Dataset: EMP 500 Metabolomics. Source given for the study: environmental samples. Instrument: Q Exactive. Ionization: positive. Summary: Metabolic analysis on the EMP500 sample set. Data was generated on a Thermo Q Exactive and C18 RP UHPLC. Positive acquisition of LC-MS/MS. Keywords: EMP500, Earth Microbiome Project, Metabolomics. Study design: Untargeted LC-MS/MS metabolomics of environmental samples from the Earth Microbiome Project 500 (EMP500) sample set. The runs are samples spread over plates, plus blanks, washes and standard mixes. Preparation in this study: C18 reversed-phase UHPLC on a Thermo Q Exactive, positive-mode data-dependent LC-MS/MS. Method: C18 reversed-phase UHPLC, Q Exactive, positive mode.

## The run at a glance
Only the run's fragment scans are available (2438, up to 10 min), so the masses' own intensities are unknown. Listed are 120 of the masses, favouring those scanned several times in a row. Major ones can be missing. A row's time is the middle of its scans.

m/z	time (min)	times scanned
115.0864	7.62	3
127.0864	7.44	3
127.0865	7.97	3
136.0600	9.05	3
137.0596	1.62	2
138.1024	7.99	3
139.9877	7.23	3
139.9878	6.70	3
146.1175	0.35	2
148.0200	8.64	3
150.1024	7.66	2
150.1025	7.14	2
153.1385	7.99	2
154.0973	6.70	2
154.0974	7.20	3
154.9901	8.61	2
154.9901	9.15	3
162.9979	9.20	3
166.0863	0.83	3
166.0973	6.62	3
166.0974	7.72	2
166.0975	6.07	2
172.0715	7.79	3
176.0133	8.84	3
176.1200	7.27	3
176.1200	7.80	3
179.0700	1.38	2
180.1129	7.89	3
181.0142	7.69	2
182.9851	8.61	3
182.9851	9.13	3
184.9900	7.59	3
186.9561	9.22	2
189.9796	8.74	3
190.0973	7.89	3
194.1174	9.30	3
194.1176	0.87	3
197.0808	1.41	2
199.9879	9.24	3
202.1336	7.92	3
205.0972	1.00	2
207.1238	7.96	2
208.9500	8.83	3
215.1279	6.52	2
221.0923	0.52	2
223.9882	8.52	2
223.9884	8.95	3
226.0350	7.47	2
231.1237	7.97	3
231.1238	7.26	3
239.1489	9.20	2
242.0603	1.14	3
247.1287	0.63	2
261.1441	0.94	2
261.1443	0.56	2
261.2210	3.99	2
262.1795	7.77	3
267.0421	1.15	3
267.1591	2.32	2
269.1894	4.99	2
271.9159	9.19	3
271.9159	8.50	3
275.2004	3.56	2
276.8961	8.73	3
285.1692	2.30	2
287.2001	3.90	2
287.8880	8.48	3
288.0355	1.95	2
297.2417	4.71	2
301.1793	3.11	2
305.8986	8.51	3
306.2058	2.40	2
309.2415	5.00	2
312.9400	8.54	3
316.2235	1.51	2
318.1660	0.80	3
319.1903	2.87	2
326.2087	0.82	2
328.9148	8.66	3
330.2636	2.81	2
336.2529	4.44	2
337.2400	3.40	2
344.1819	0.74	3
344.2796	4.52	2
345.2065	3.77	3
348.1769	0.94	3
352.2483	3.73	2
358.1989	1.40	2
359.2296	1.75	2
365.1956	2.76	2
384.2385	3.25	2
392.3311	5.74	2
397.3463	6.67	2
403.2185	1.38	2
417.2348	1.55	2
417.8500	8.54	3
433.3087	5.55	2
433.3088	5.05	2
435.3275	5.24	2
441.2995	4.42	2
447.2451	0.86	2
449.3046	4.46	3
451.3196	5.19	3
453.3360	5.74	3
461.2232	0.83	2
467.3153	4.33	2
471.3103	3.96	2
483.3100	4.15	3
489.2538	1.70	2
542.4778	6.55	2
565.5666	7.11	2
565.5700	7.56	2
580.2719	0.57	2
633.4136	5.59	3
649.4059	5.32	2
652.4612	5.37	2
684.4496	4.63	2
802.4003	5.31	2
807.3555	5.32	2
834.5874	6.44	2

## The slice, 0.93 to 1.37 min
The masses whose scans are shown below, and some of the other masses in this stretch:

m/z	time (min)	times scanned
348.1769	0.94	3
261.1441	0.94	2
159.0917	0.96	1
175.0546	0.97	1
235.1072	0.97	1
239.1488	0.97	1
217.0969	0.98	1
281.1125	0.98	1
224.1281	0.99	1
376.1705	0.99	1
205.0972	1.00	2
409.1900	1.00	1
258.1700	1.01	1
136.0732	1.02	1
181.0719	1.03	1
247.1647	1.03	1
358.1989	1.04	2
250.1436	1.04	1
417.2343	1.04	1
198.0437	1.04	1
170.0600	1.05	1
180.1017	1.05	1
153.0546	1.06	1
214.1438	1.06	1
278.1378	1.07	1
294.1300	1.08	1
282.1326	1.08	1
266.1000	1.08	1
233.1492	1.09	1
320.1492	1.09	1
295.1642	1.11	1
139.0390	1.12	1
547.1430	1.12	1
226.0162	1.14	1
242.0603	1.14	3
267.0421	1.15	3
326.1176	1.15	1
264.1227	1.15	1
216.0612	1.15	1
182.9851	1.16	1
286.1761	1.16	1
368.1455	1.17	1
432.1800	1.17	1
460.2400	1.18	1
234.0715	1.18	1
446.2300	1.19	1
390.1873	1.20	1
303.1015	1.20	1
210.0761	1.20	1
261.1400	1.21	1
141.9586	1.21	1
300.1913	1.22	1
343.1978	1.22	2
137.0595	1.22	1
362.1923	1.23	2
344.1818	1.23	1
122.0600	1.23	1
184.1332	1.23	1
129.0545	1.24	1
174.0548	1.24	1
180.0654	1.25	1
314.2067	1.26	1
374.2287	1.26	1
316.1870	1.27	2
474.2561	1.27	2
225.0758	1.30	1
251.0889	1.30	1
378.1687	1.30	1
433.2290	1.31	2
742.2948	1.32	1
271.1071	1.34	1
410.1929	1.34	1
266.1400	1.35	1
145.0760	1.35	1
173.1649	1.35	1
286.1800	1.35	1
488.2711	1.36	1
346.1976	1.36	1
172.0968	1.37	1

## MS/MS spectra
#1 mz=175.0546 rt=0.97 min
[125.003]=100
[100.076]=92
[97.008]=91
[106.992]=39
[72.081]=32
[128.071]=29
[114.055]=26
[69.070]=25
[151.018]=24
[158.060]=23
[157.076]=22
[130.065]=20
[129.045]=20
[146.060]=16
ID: Mass differences fit C5H8 to 106.992, C6H6 to 97.008. Small ions: 114.055 C5H8NO2+, 72.081 C4H10N+, 69.070 C5H9+.

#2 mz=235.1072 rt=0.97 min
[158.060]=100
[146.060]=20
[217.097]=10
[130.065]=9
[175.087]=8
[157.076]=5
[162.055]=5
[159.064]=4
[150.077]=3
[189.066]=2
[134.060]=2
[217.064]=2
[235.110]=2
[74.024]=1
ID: Composition C12H15N2O3+; not identified further. Estimated probability 1.00.
Peak assignments: 235.110 precursor; 217.097 C12H13N2O2+ (loss of H2O); 175.087 C10H11N2O+ (loss of C2H4O2); 162.055 C9H8NO2+ (loss of C3H7NO); 158.060 C10H8NO+ (loss of C2H7NO2); 157.076 C10H9N2+ (loss of C2H6O3); 146.060 C9H8NO+ (loss of C3H7NO2); 130.065 C9H8N+

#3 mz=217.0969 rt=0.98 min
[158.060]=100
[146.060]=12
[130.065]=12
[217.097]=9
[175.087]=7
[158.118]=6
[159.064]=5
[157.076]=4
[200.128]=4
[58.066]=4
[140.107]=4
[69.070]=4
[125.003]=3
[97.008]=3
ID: Likely formula C12H12N2O2 ([M+H]+, ion C12H13N2O2+). Estimated probability 0.83.
Peak assignments: 217.097 precursor; 175.087 C10H11N2O+ (loss of C2H2O); 158.060 C10H8NO+ (loss of C2H5NO); 157.076 C10H9N2+ (loss of C2H4O2); 146.060 C9H8NO+ (loss of C3H5NO); 130.065 C9H8N+ (loss of C3H5NO2); 58.066 C3H8N+

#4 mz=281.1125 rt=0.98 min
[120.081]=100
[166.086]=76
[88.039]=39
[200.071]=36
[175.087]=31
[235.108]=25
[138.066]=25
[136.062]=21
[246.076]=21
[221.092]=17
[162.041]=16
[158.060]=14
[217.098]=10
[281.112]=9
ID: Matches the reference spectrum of Asp-Phe. Formula C13H16N2O5, ion [M+H]+, structure NC(CC(=O)O)C(=O)NC(Cc1ccccc1)C(=O)O. A positional isomer or stereoisomer could give the same spectrum.
Peak assignments: 281.112 precursor; 246.076 C13H12NO4+ (loss of H2O + NH3); 235.108 C12H15N2O3+ (loss of CH2O2); 221.092 C11H13N2O3+ from *C(N)C(=O)NC(Cc1ccccc1)C(=O)O; 217.098 C12H13N2O2+ (loss of CH2O2 + H2O); 200.071 C12H10NO2+; 175.087 C10H11N2O+; 166.086 C9H12NO2+ from *NC(Cc1ccccc1)C(=O)O; 120.081 C8H10N+ phenylalanine immonium; 88.039 C3H6NO2+

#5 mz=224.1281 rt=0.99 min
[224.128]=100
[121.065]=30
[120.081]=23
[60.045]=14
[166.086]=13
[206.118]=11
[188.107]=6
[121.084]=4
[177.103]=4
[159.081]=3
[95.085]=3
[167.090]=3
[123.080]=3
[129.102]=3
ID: Composition C12H18NO3+; not identified further. Estimated probability 0.99.
Peak assignments: 224.128 precursor; 206.118 C12H16NO2+ (loss of H2O); 188.107 C12H14NO+ (loss of 2 H2O); 166.086 C9H12NO2+ (loss of C3H6O); 159.081 C11H11O+; 123.080 C8H11O+; 121.065 C8H9O+; 120.081 C8H10N+; 95.085 C7H11+; 60.045 C2H6NO+

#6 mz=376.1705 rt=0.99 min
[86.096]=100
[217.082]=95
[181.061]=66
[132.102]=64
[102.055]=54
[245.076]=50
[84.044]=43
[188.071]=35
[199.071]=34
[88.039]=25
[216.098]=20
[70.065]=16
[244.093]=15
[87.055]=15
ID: Likely formula C15H25N3O8 ([M+H]+, ion C15H26N3O8+). Estimated probability 0.97. Class: Polypeptides.
Candidates for C15H25N3O8 [M+H]+, with the chance of each: Asp-Glu-Leu, CC(C)CC(NC(=O)C(CCC(=O)O)NC(=O)C(N)CC(=O)O)C(=O)O (10%); Asp-Glu-Ile, CCC(C)C(NC(=O)C(CCC(=O)O)NC(=O)C(N)CC(=O)O)C(=O)O (7%); Glu-Asp-Ile, CCC(C)C(NC(=O)C(CC(=O)O)NC(=O)C(N)CCC(=O)O)C(=O)O (4%); other (79%)
Peak assignments: 245.076 C9H13N2O6+; 244.093 C9H14N3O5+; 217.082 C8H13N2O5+; 216.098 C8H14N3O4+; 199.071 C8H11N2O4+; 188.071 C11H10NO2+; 181.061 C8H9N2O3+; 132.102 C6H14NO2+; 102.055 C4H8NO2+; 88.039 C3H6NO2+; 87.055 C3H7N2O+; 86.096 C5H12N+; 84.044 C4H6NO+; 70.065 C4H8N+

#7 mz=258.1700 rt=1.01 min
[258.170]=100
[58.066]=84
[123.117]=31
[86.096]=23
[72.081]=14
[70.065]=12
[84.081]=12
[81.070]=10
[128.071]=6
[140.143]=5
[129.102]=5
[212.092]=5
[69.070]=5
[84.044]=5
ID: Likely formula C13H23NO4 ([M+H]+, ion C13H24NO4+). Estimated probability 0.95.
Candidates for C13H23NO4 [M+H]+, with the chance of each: 4-oxo-4-(2,2,6,6-tetramethylpiperidin-4-yl)oxybutanoic acid, CC1(C)CC(OC(=O)CCC(=O)O)CC(C)(C)N1 (49%); 4-oxo-4-(1,5,6,6-tetramethylpiperidin-2-yl)oxybutanoic acid, CC1CCC(OC(=O)CCC(=O)O)N(C)C1(C)C (4%); COC(=O)CC(=O)OC1CC(C)(C)NC(C)(C)C1 (4%); 4-oxo-4-(2,2,3,3-tetramethylpiperidin-1-yl)oxybutanoic acid, CC1(C)CCCN(OC(=O)CCC(=O)O)C1(C)C (4%); other (39%)
Peak assignments: 258.170 precursor; 140.143 C9H18N+; 128.071 C6H10NO2+; 123.117 C9H15+; 86.096 C5H12N+; 84.081 C5H10N+; 84.044 C4H6NO+; 81.070 C6H9+; 72.081 C4H10N+; 70.065 C4H8N+; 69.070 C5H9+; 58.066 C3H8N+

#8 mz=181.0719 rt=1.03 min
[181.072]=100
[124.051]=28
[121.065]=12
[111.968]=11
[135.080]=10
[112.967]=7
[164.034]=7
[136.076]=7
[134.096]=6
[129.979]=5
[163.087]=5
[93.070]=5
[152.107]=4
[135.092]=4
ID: [M+H]+ of C7H8N4O2; best candidate, uncertain: Theophylline, Cn1c(=O)c2[nH]cnc2n(C)c1=O.

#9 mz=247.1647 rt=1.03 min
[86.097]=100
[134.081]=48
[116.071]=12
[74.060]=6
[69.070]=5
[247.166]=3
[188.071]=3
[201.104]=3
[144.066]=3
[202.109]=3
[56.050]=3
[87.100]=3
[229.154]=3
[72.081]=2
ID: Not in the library, but it fragments like Leu-Glu (CC(C)CC(N)C(=O)NC(CCC(=O)O)C(=O)O) offset by -13.9793 = +H2 -O. 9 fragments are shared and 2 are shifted. Ion C11H23N2O4+, neutral C11H22N2O4. Probably a carbonyl reduced to CH2; the site is not known. The scaffold is a hypothesis.
Peak assignments: 247.166 precursor; 229.154 C11H21N2O3+ (loss of H2O); 134.081 C5H12NO3+; 116.071 C5H10NO2+; 86.097 C5H12N+; 72.081 C4H10N+; 69.070 C5H9+

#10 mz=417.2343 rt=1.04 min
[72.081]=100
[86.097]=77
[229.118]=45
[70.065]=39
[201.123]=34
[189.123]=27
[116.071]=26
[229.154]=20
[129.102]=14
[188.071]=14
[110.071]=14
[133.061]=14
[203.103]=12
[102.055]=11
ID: Likely formula C18H32N4O7 ([M+H]+, ion C18H33N4O7+). Estimated probability 0.95.
Peak assignments: 229.154 C11H21N2O3+; 229.118 C10H17N2O4+; 203.103 C8H15N2O4+; 201.123 C9H17N2O3+; 189.123 C8H17N2O3+; 188.071 C11H10NO2+; 133.061 C4H9N2O3+; 129.102 C6H13N2O+; 116.071 C5H10NO2+; 110.071 C5H8N3+; 102.055 C4H8NO2+; 86.097 C5H12N+; 72.081 C4H10N+; 70.065 C4H8N+

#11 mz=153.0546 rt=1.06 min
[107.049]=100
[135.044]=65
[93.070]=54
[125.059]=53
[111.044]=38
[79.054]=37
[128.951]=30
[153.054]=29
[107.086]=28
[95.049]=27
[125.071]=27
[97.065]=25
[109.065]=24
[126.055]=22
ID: Composition C8H9O3+; not identified further. Estimated probability 1.00.
Peak assignments: 153.054 precursor; 135.044 C8H7O2+ (loss of H2O); 125.059 C7H9O2+ (loss of CO); 111.044 C6H7O2+ (loss of C2H2O); 109.065 C7H9O+ (loss of CO2); 107.049 C7H7O+ (loss of CH2O2); 97.065 C6H9O+ (loss of C2O2); 95.049 C6H7O+ (loss of C2H2O2); 79.054 C6H7+ (loss of C2H2O3)

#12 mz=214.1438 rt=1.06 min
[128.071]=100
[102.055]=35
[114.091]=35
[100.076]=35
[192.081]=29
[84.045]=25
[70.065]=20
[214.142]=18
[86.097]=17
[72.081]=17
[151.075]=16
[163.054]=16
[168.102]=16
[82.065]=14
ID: Composition C11H20NO3+; not identified further. Estimated probability 0.99.
Peak assignments: 214.142 precursor; 168.102 C9H14NO2+ (loss of C2H6O); 151.075 C9H11O2+; 128.071 C6H10NO2+ (loss of C5H10O); 114.091 C6H12NO+; 102.055 C4H8NO2+; 100.076 C5H10NO+; 86.097 C5H12N+; 84.045 C4H6NO+; 82.065 C5H8N+; 72.081 C4H10N+; 70.065 C4H8N+

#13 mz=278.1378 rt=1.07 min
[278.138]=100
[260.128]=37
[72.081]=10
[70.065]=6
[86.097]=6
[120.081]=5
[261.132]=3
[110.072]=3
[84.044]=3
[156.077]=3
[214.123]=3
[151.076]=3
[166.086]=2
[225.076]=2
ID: Likely formula C15H19NO4 ([M+H]+, ion C15H20NO4+). Estimated probability 0.82.
Candidates for C15H19NO4 [M+H]+, with the chance of each: CCCC=CC(=O)NC(Cc1ccc(O)cc1)C(=O)O (in silico) (5%); CC(C)CC(=O)C(=O)NC(Cc1ccccc1)C(=O)O (in silico) (5%); other (90%)
Peak assignments: 278.138 precursor; 260.128 C15H18NO3+ (loss of H2O); 214.123 C14H16NO+ (loss of CH2O2 + H2O); 166.086 C9H12NO2+; 151.076 C9H11O2+; 120.081 C8H10N+; 86.097 C5H12N+; 84.044 C4H6NO+; 72.081 C4H10N+; 70.065 C4H8N+

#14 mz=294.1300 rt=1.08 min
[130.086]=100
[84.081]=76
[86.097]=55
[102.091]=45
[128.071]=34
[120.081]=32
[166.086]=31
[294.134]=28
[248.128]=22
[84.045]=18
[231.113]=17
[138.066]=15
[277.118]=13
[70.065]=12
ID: Formula candidates: C10H20N3O7+ 0.50; C11H24N3O2S2+ 0.13. The first would be C10H19N3O7 as [M+H]+. Assuming C10H20N3O7+: assigned ions: 166.086 C9H12NO2+, 138.066 C6H8N3O+, 130.086 C6H12NO2+, 128.071 C6H10NO2+, 120.081 C8H10N+, 102.091 C5H12NO+, 86.097 C5H12N+, 84.081 C5H10N+, 84.045 C4H6NO+, 70.065 C4H8N+.

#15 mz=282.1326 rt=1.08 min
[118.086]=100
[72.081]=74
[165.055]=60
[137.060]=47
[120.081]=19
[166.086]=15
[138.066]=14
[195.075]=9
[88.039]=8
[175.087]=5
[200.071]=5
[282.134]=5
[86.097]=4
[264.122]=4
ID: Likely formula C14H19NO5 ([M+H]+, ion C14H20NO5+). Estimated probability 0.89. Class: Carboxylic acids and derivatives.
Peak assignments: 282.134 precursor; 200.071 C12H10NO2+; 166.086 C9H12NO2+; 165.055 C9H9O3+; 137.060 C8H9O2+; 120.081 C8H10N+; 118.086 C5H12NO2+; 88.039 C3H6NO2+; 86.097 C5H12N+; 72.081 C4H10N+

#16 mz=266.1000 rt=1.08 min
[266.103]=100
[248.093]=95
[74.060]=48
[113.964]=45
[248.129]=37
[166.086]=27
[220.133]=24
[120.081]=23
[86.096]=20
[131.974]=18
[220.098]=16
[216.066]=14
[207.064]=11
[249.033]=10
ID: Small ions: 120.081 C8H10N+, 86.096 C5H12N+, 74.060 C3H8NO+.

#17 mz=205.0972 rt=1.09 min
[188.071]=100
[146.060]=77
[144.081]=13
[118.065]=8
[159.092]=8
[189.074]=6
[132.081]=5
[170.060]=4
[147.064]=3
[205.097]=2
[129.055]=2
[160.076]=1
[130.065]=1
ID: Putatively Tryptophan (C11H12N2O2, [M+H]+): c1(CC(N)C(=O)O)c[nH]c2ccccc12 The spectrum does not separate it from O=C(O)CNCc1c[nH]c2ccccc12. Compound class: Organoheterocyclic compounds / Indoles and derivatives.
Peak assignments: 205.097 precursor; 188.071 C11H10NO2+ (loss of NH3); 170.060 C11H8NO+ (loss of H2O + NH3); 160.076 C10H10NO+ (loss of CH3NO); 159.092 C10H11N2+ (loss of CH2O2); 146.060 C9H8NO+ (loss of C2H5NO); 144.081 C10H10N+ (loss of CH3NO2); 132.081 C9H10N+ (loss of C2H3NO2); 130.065 C9H8N+ (loss of C2H5NO2); 118.065 C8H8N+ (loss of C3H5NO2)

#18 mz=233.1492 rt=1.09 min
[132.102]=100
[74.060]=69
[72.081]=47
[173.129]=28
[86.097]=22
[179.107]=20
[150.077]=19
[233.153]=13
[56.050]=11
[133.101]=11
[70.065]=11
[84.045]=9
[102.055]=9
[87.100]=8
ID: Likely formula C10H20N2O4 ([M+H]+, ion C10H21N2O4+). Estimated probability 0.95. Class: Carboxylic acids and derivatives.
Candidates for C10H20N2O4 [M+H]+, with the chance of each: COC(=O)C(NC(=O)C(N)C(C)O)C(C)C (in silico) (23%); other (77%)
Peak assignments: 173.129 C8H17N2O2+ (loss of C2H4O2); 132.102 C6H14NO2+; 102.055 C4H8NO2+; 86.097 C5H12N+; 84.045 C4H6NO+; 74.060 C3H8NO+; 72.081 C4H10N+; 70.065 C4H8N+; 56.050 C3H6N+

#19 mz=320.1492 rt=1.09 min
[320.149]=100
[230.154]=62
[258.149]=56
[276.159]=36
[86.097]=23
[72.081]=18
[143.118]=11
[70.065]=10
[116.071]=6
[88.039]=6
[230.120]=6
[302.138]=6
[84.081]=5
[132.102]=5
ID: Tentative composition C17H22NO5+. Estimated probability 0.77.
Peak assignments: 320.149 precursor; 302.138 C17H20NO4+ (loss of H2O); 276.159 C16H22NO3+ (loss of CO2); 258.149 C16H20NO2+ (loss of CH2O3); 230.154 C15H20NO+ (loss of C2H2O4); 132.102 C6H14NO2+; 116.071 C5H10NO2+; 88.039 C3H6NO2+; 86.097 C5H12N+; 84.081 C5H10N+; 72.081 C4H10N+; 70.065 C4H8N+

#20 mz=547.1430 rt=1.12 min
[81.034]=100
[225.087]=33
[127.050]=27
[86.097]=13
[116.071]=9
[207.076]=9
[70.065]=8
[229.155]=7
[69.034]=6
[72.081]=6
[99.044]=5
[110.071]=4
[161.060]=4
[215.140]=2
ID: [M+H]+ of C20H27N4O12P; best candidate, uncertain: Cc1cn(C2CC(O)C(COP(=O)(O)OC3CC(n4cc(C)c(=O)[nH]c4=O)OC3CO)O2)c(=O)[nH]c1=O. Estimated probability 0.53.
Peak assignments: 229.155 C11H21N2O3+; 225.087 C10H13N2O4+; 207.076 C10H11N2O3+; 127.050 C5H7N2O2+; 116.071 C5H10NO2+; 110.071 C5H8N3+; 99.044 C5H7O2+; 86.097 C5H12N+; 81.034 C5H5O+; 72.081 C4H10N+; 70.065 C4H8N+; 69.034 C4H5O+

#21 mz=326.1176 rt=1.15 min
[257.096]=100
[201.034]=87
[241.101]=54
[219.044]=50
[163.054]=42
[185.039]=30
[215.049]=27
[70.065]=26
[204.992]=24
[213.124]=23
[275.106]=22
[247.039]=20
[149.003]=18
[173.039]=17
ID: Formula candidates: C22H16NO2+ 0.56; C19H17FNO3+ 0.27. Assuming C22H16NO2+: fragments: 257.096 C19H13O+, 241.101 C19H13+, 163.054 C13H7+.

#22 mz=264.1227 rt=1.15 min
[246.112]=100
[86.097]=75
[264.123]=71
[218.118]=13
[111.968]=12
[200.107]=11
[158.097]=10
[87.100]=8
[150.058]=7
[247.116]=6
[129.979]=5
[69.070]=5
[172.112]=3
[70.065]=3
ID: Comes out with scan 15, and the two masses fit one molecule, C14H19NO5, as [M+H]+ there and [M+H-H2O]+ here. So this ion is probably C14H18NO4+.
Peak assignments: 264.123 precursor; 246.112 C14H16NO3+ (loss of H2O); 218.118 C13H16NO2+ (loss of CH2O2); 200.107 C13H14NO+ (loss of CH2O2 + H2O); 158.097 C11H12N+; 86.097 C5H12N+; 69.070 C5H9+

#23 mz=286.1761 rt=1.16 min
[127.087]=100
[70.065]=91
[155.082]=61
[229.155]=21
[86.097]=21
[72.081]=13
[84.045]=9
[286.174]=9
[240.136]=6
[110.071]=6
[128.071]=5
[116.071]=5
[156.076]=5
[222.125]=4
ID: Likely formula C13H23N3O4 ([M+H]+, ion C13H24N3O4+). Estimated probability 0.97.
Candidates for C13H23N3O4 [M+H]+, with the chance of each: Gly-Pro-Ile, CCC(C)C(NC(=O)C1CCCN1C(=O)CN)C(=O)O (15%); Gly-Pro-Leu, CC(C)CC(NC(=O)C1CCCN1C(=O)CN)C(=O)O (10%); other (75%)
Peak assignments: 286.174 precursor; 229.155 C11H21N2O3+ (loss of C2H3NO); 155.082 C7H11N2O2+; 128.071 C6H10NO2+; 127.087 C6H11N2O+; 116.071 C5H10NO2+; 110.071 C5H8N3+; 86.097 C5H12N+; 84.045 C4H6NO+; 72.081 C4H10N+; 70.065 C4H8N+

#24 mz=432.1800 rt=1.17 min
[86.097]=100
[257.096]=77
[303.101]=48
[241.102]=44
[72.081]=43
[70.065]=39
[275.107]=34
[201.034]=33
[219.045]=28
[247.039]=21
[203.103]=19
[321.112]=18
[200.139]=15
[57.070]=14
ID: Formula candidates: C18H30N3O7S+ 0.72. The first would be C18H29N3O7S as [M+H]+. Assuming C18H30N3O7S+: fragment formulas: 321.112 C12H21N2O6S+, 303.101 C12H19N2O5S+, 275.107 C11H19N2O4S+, 257.096 C11H17N2O3S+, 247.039 C8H11N2O5S+, 241.102 C11H17N2O2S+, 203.103 C8H15N2O4+, 200.139 C9H18N3O2+, 86.097 C5H12N+, 72.081 C4H10N+, 70.065 C4H8N+, 57.070 C4H9+.

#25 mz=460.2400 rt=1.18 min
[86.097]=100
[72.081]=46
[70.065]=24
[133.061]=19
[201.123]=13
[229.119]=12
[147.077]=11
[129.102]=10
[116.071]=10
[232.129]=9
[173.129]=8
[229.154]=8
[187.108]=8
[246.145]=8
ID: Likely formula C19H33N5O8 ([M+H]+, ion C19H34N5O8+). This scan alone may not settle the call. Estimated probability 0.93.
Peak assignments: 246.145 C10H20N3O4+; 232.129 C9H18N3O4+; 229.154 C11H21N2O3+; 229.119 C10H17N2O4+; 201.123 C9H17N2O3+; 187.108 C8H15N2O3+; 173.129 C8H17N2O2+; 147.077 C5H11N2O3+; 133.061 C4H9N2O3+; 129.102 C6H13N2O+; 116.071 C5H10NO2+; 86.097 C5H12N+; 72.081 C4H10N+; 70.065 C4H8N+

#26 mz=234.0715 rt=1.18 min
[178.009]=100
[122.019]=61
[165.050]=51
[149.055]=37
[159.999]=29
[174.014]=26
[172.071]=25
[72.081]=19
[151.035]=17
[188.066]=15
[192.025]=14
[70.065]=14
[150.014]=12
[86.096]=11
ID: Mass differences fit C3H6 to 192.025, CH2O2 to 188.066, C4H8 to 178.009. Small ions: 172.071 C6H10N3O3+.

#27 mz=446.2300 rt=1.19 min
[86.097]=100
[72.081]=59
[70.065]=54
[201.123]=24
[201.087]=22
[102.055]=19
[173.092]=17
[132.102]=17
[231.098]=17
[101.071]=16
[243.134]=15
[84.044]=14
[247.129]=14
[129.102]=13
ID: Small ions: 173.092 C7H13N2O3+, 102.055 C4H8NO2+, 101.071 C4H9N2O+, 86.097 C5H12N+, 84.044 C4H6NO+, 72.081 C4H10N+, 70.065 C4H8N+.

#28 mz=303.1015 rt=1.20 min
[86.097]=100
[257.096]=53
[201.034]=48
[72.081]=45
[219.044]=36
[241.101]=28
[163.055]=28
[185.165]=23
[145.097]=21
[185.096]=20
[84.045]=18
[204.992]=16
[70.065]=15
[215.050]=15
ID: Mass differences fit CH2O2 to 257.096. Small ions: 86.097 C5H12N+, 84.045 C4H6NO+, 72.081 C4H10N+, 70.065 C4H8N+. Formula candidates: C12H19N2O5S+ 0.14; C13H21ClN2O2P+ 0.09.

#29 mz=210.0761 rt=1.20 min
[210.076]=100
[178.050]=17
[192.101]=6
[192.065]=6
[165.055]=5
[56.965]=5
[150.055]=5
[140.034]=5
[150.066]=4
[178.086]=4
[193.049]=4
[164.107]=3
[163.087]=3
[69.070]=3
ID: Composition C10H12NO4+; not identified further. Estimated probability 0.96.
Peak assignments: 210.076 precursor; 193.049 C10H9O4+ (loss of NH3); 192.065 C10H10NO3+ (loss of H2O); 178.050 C9H8NO3+ (loss of CH4O); 165.055 C9H9O3+ (loss of CH3NO); 150.055 C8H8NO2+ (loss of C2H4O2); 140.034 C6H6NO3+ (loss of C4H6O); 69.070 C5H9+

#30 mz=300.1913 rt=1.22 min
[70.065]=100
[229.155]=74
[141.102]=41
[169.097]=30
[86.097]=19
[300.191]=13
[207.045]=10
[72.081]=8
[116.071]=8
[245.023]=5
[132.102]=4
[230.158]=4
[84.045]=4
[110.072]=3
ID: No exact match. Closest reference: diprotin A, CCC(C)C(N)C(=O)N1CCCC1C(=O)NC(C(=O)O)C(C)CC ([M+H]+ 342.2387), shifted by -42.0470 (-C3H6). 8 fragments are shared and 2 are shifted. Formula C14H25N3O4, [M+H]+. The formula is firmer than the structure.
Peak assignments: 300.191 precursor; 229.155 C11H21N2O3+ (loss of C3H5NO); 169.097 C8H13N2O2+; 141.102 C7H13N2O+; 132.102 C6H14NO2+; 116.071 C5H10NO2+; 86.097 C5H12N+; 84.045 C4H6NO+; 72.081 C4H10N+; 70.065 C4H8N+

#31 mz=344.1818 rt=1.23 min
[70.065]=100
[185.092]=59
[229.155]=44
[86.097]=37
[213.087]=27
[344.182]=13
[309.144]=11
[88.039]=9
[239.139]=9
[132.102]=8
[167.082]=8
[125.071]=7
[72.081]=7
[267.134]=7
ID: [M+H]+ of C15H25N3O6; a weak lead is Asp-Pro-Ile, CCC(C)C(NC(=O)C1CCCN1C(=O)C(N)CC(=O)O)C(=O)O or something close to it. Estimated probability 0.52.
Candidates for C15H25N3O6 [M+H]+, with the chance of each: Asp-Pro-Ile, CCC(C)C(NC(=O)C1CCCN1C(=O)C(N)CC(=O)O)C(=O)O (24%); Asp-Pro-Leu, CC(C)CC(NC(=O)C1CCCN1C(=O)C(N)CC(=O)O)C(=O)O (16%); other (60%)
Peak assignments: 344.182 precursor; 309.144 C15H21N2O5+ (loss of H2O + NH3); 267.134 C13H19N2O4+ (loss of C2H7NO2); 239.139 C12H19N2O3+; 229.155 C11H21N2O3+; 213.087 C9H13N2O4+; 185.092 C8H13N2O3+; 167.082 C8H11N2O2+; 132.102 C6H14NO2+; 125.071 C6H9N2O+; 88.039 C3H6NO2+; 86.097 C5H12N+; 72.081 C4H10N+; 70.065 C4H8N+

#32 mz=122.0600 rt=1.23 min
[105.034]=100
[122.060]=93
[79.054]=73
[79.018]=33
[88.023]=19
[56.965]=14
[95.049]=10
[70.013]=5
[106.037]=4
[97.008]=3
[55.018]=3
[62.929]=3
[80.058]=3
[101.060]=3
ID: Composition C7H8NO+; not identified further. Estimated probability 1.00.
Peak assignments: 122.060 precursor; 105.034 C7H5O+ (loss of NH3); 95.049 C6H7O+ (loss of HCN); 79.054 C6H7+ (loss of HNCO); 79.018 C5H3O+ (loss of C2H5N)

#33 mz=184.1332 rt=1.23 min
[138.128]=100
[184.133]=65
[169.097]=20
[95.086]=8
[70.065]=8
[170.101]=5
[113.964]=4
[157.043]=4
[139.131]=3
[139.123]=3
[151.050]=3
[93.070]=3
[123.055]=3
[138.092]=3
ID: Likely formula C10H17NO2 ([M+H]+, ion C10H18NO2+). Estimated probability 0.82.
Peak assignments: 184.133 precursor; 138.128 C9H16N+ (loss of CH2O2); 95.086 C7H11+ (loss of C3H7NO2); 70.065 C4H8N+

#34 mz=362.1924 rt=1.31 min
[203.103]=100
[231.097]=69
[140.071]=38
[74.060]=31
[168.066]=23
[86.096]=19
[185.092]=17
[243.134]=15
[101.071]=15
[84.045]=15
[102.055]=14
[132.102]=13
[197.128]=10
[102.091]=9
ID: Likely formula C15H27N3O7 ([M+H]+, ion C15H28N3O7+). Estimated probability 0.99. Class: Polypeptides.
Candidates for C15H27N3O7 [M+H]+, with the chance of each: Thr-Glu-Leu, CC(C)CC(NC(=O)C(CCC(=O)O)NC(=O)C(N)C(C)O)C(=O)O (25%); Thr-Glu-Ile, CCC(C)C(NC(=O)C(CCC(=O)O)NC(=O)C(N)C(C)O)C(=O)O (9%); other (66%)
Peak assignments: 243.134 C11H19N2O4+; 231.097 C9H15N2O5+; 203.103 C8H15N2O4+; 197.128 C10H17N2O2+; 185.092 C8H13N2O3+; 168.066 C8H10NO3+; 140.071 C7H10NO2+; 132.102 C6H14NO2+; 102.091 C5H12NO+; 102.055 C4H8NO2+; 101.071 C4H9N2O+; 86.096 C5H12N+; 84.045 C4H6NO+; 74.060 C3H8NO+

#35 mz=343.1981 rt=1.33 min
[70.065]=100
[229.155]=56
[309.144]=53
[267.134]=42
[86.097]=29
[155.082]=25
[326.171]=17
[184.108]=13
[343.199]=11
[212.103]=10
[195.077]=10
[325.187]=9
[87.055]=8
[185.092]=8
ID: [M+H]+ of C15H26N4O5; a weak lead is Asn-Pro-Ile, CCC(C)C(NC(=O)C1CCCN1C(=O)C(N)CC(N)=O)C(=O)O or something close to it. Estimated probability 0.52.
Candidates for C15H26N4O5 [M+H]+, with the chance of each: Asn-Pro-Ile, CCC(C)C(NC(=O)C1CCCN1C(=O)C(N)CC(N)=O)C(=O)O (14%); Asn-Pro-Leu, CC(C)CC(NC(=O)C1CCCN1C(=O)C(N)CC(N)=O)C(=O)O (8%); other (78%)
Peak assignments: 343.199 precursor; 326.171 C15H24N3O5+ (loss of NH3); 325.187 C15H25N4O4+ (loss of H2O); 267.134 C13H19N2O4+ (loss of C2H8N2O); 229.155 C11H21N2O3+; 212.103 C9H14N3O3+; 195.077 C9H11N2O3+; 185.092 C8H13N2O3+; 184.108 C8H14N3O2+; 155.082 C7H11N2O2+; 87.055 C3H7N2O+; 86.097 C5H12N+; 70.065 C4H8N+

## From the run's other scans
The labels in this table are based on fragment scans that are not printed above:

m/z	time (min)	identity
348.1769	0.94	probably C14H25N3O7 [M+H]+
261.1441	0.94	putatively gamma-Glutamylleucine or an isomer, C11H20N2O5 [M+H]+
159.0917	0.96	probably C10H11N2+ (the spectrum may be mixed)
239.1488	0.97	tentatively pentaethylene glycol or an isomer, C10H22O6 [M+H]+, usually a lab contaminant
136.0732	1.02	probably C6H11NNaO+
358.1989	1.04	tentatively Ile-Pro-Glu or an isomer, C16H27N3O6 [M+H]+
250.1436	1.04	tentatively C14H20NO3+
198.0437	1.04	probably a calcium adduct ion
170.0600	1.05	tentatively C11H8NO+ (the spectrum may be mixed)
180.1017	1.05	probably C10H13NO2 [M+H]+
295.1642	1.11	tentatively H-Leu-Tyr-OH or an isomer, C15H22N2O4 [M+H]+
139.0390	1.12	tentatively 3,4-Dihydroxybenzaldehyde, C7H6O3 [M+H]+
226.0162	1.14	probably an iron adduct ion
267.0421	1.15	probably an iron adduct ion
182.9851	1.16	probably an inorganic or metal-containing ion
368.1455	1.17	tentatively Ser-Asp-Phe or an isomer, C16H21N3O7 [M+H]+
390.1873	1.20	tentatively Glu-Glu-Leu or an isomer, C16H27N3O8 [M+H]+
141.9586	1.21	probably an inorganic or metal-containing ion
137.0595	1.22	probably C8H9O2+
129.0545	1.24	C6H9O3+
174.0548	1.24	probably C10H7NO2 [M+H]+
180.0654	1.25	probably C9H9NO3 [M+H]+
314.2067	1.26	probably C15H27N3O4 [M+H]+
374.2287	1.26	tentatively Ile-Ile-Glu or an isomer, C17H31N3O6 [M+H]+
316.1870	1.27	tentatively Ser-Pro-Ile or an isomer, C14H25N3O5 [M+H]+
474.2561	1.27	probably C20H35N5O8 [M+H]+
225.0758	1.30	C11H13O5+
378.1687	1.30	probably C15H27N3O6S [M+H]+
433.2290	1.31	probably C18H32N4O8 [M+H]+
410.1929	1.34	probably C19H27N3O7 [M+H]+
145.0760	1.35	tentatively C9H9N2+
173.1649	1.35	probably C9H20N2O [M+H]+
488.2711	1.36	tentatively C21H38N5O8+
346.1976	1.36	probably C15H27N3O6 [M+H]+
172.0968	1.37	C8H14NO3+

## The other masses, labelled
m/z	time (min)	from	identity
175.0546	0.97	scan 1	no label
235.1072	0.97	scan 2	C12H15N2O3+
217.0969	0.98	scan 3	probably C12H12N2O2 [M+H]+
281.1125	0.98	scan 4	putatively Asp-Phe, C13H16N2O5 [M+H]+
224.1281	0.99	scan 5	C12H18NO3+
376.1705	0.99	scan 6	probably C15H25N3O8 [M+H]+
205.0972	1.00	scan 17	putatively Tryptophan or an isomer, C11H12N2O2 [M+H]+
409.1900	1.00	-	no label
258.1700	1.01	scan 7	probably C13H23NO4 [M+H]+
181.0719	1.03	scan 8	tentatively Theophylline, C7H8N4O2 [M+H]+
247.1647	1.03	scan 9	C11H23N2O4+
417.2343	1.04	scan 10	probably C18H32N4O7 [M+H]+
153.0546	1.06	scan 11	C8H9O3+
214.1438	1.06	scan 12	C11H20NO3+
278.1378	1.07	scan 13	probably C15H19NO4 [M+H]+
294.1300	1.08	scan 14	no label
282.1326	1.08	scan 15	probably C14H19NO5 [M+H]+
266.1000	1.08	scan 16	no label
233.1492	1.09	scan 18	probably C10H20N2O4 [M+H]+
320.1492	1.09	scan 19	tentatively C17H22NO5+
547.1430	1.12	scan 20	tentatively Cc1cn(C2CC(O)C(COP(=O)(O)OC3CC(n4cc(C)c(=O)[nH]c4=O)OC3CO)O2)c(=O)[nH]c1=O, C20H27N4O12P [M+H]+
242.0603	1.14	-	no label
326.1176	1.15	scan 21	no label
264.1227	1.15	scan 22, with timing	probably [M+H-H2O]+ of the molecule that gives 282.1326 (C14H19NO5)
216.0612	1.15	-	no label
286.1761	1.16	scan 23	probably C13H23N3O4 [M+H]+
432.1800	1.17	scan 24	no label
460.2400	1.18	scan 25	probably C19H33N5O8 [M+H]+
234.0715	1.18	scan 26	no label
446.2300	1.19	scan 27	no label
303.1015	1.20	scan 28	no label
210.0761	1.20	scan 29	C10H12NO4+
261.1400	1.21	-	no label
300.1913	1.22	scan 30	probably C14H25N3O4 [M+H]+
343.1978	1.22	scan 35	tentatively Asn-Pro-Ile or an isomer, C15H26N4O5 [M+H]+
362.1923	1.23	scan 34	probably C15H27N3O7 [M+H]+
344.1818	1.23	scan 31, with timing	tentatively Asp-Pro-Ile or an isomer, C15H25N3O6 [M+H]+, though it may just be [M+H-H2O]+ of the molecule that gives 362.1923 (C15H27N3O7)
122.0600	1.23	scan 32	C7H8NO+
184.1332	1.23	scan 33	probably C10H17NO2 [M+H]+
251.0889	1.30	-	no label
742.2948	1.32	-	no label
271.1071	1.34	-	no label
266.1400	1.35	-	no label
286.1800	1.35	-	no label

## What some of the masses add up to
- At 1.08 min, 2 masses probably come from one molecule, C14H19NO5: 282.1326 [M+H]+ and 264.1227 [M+H-H2O]+.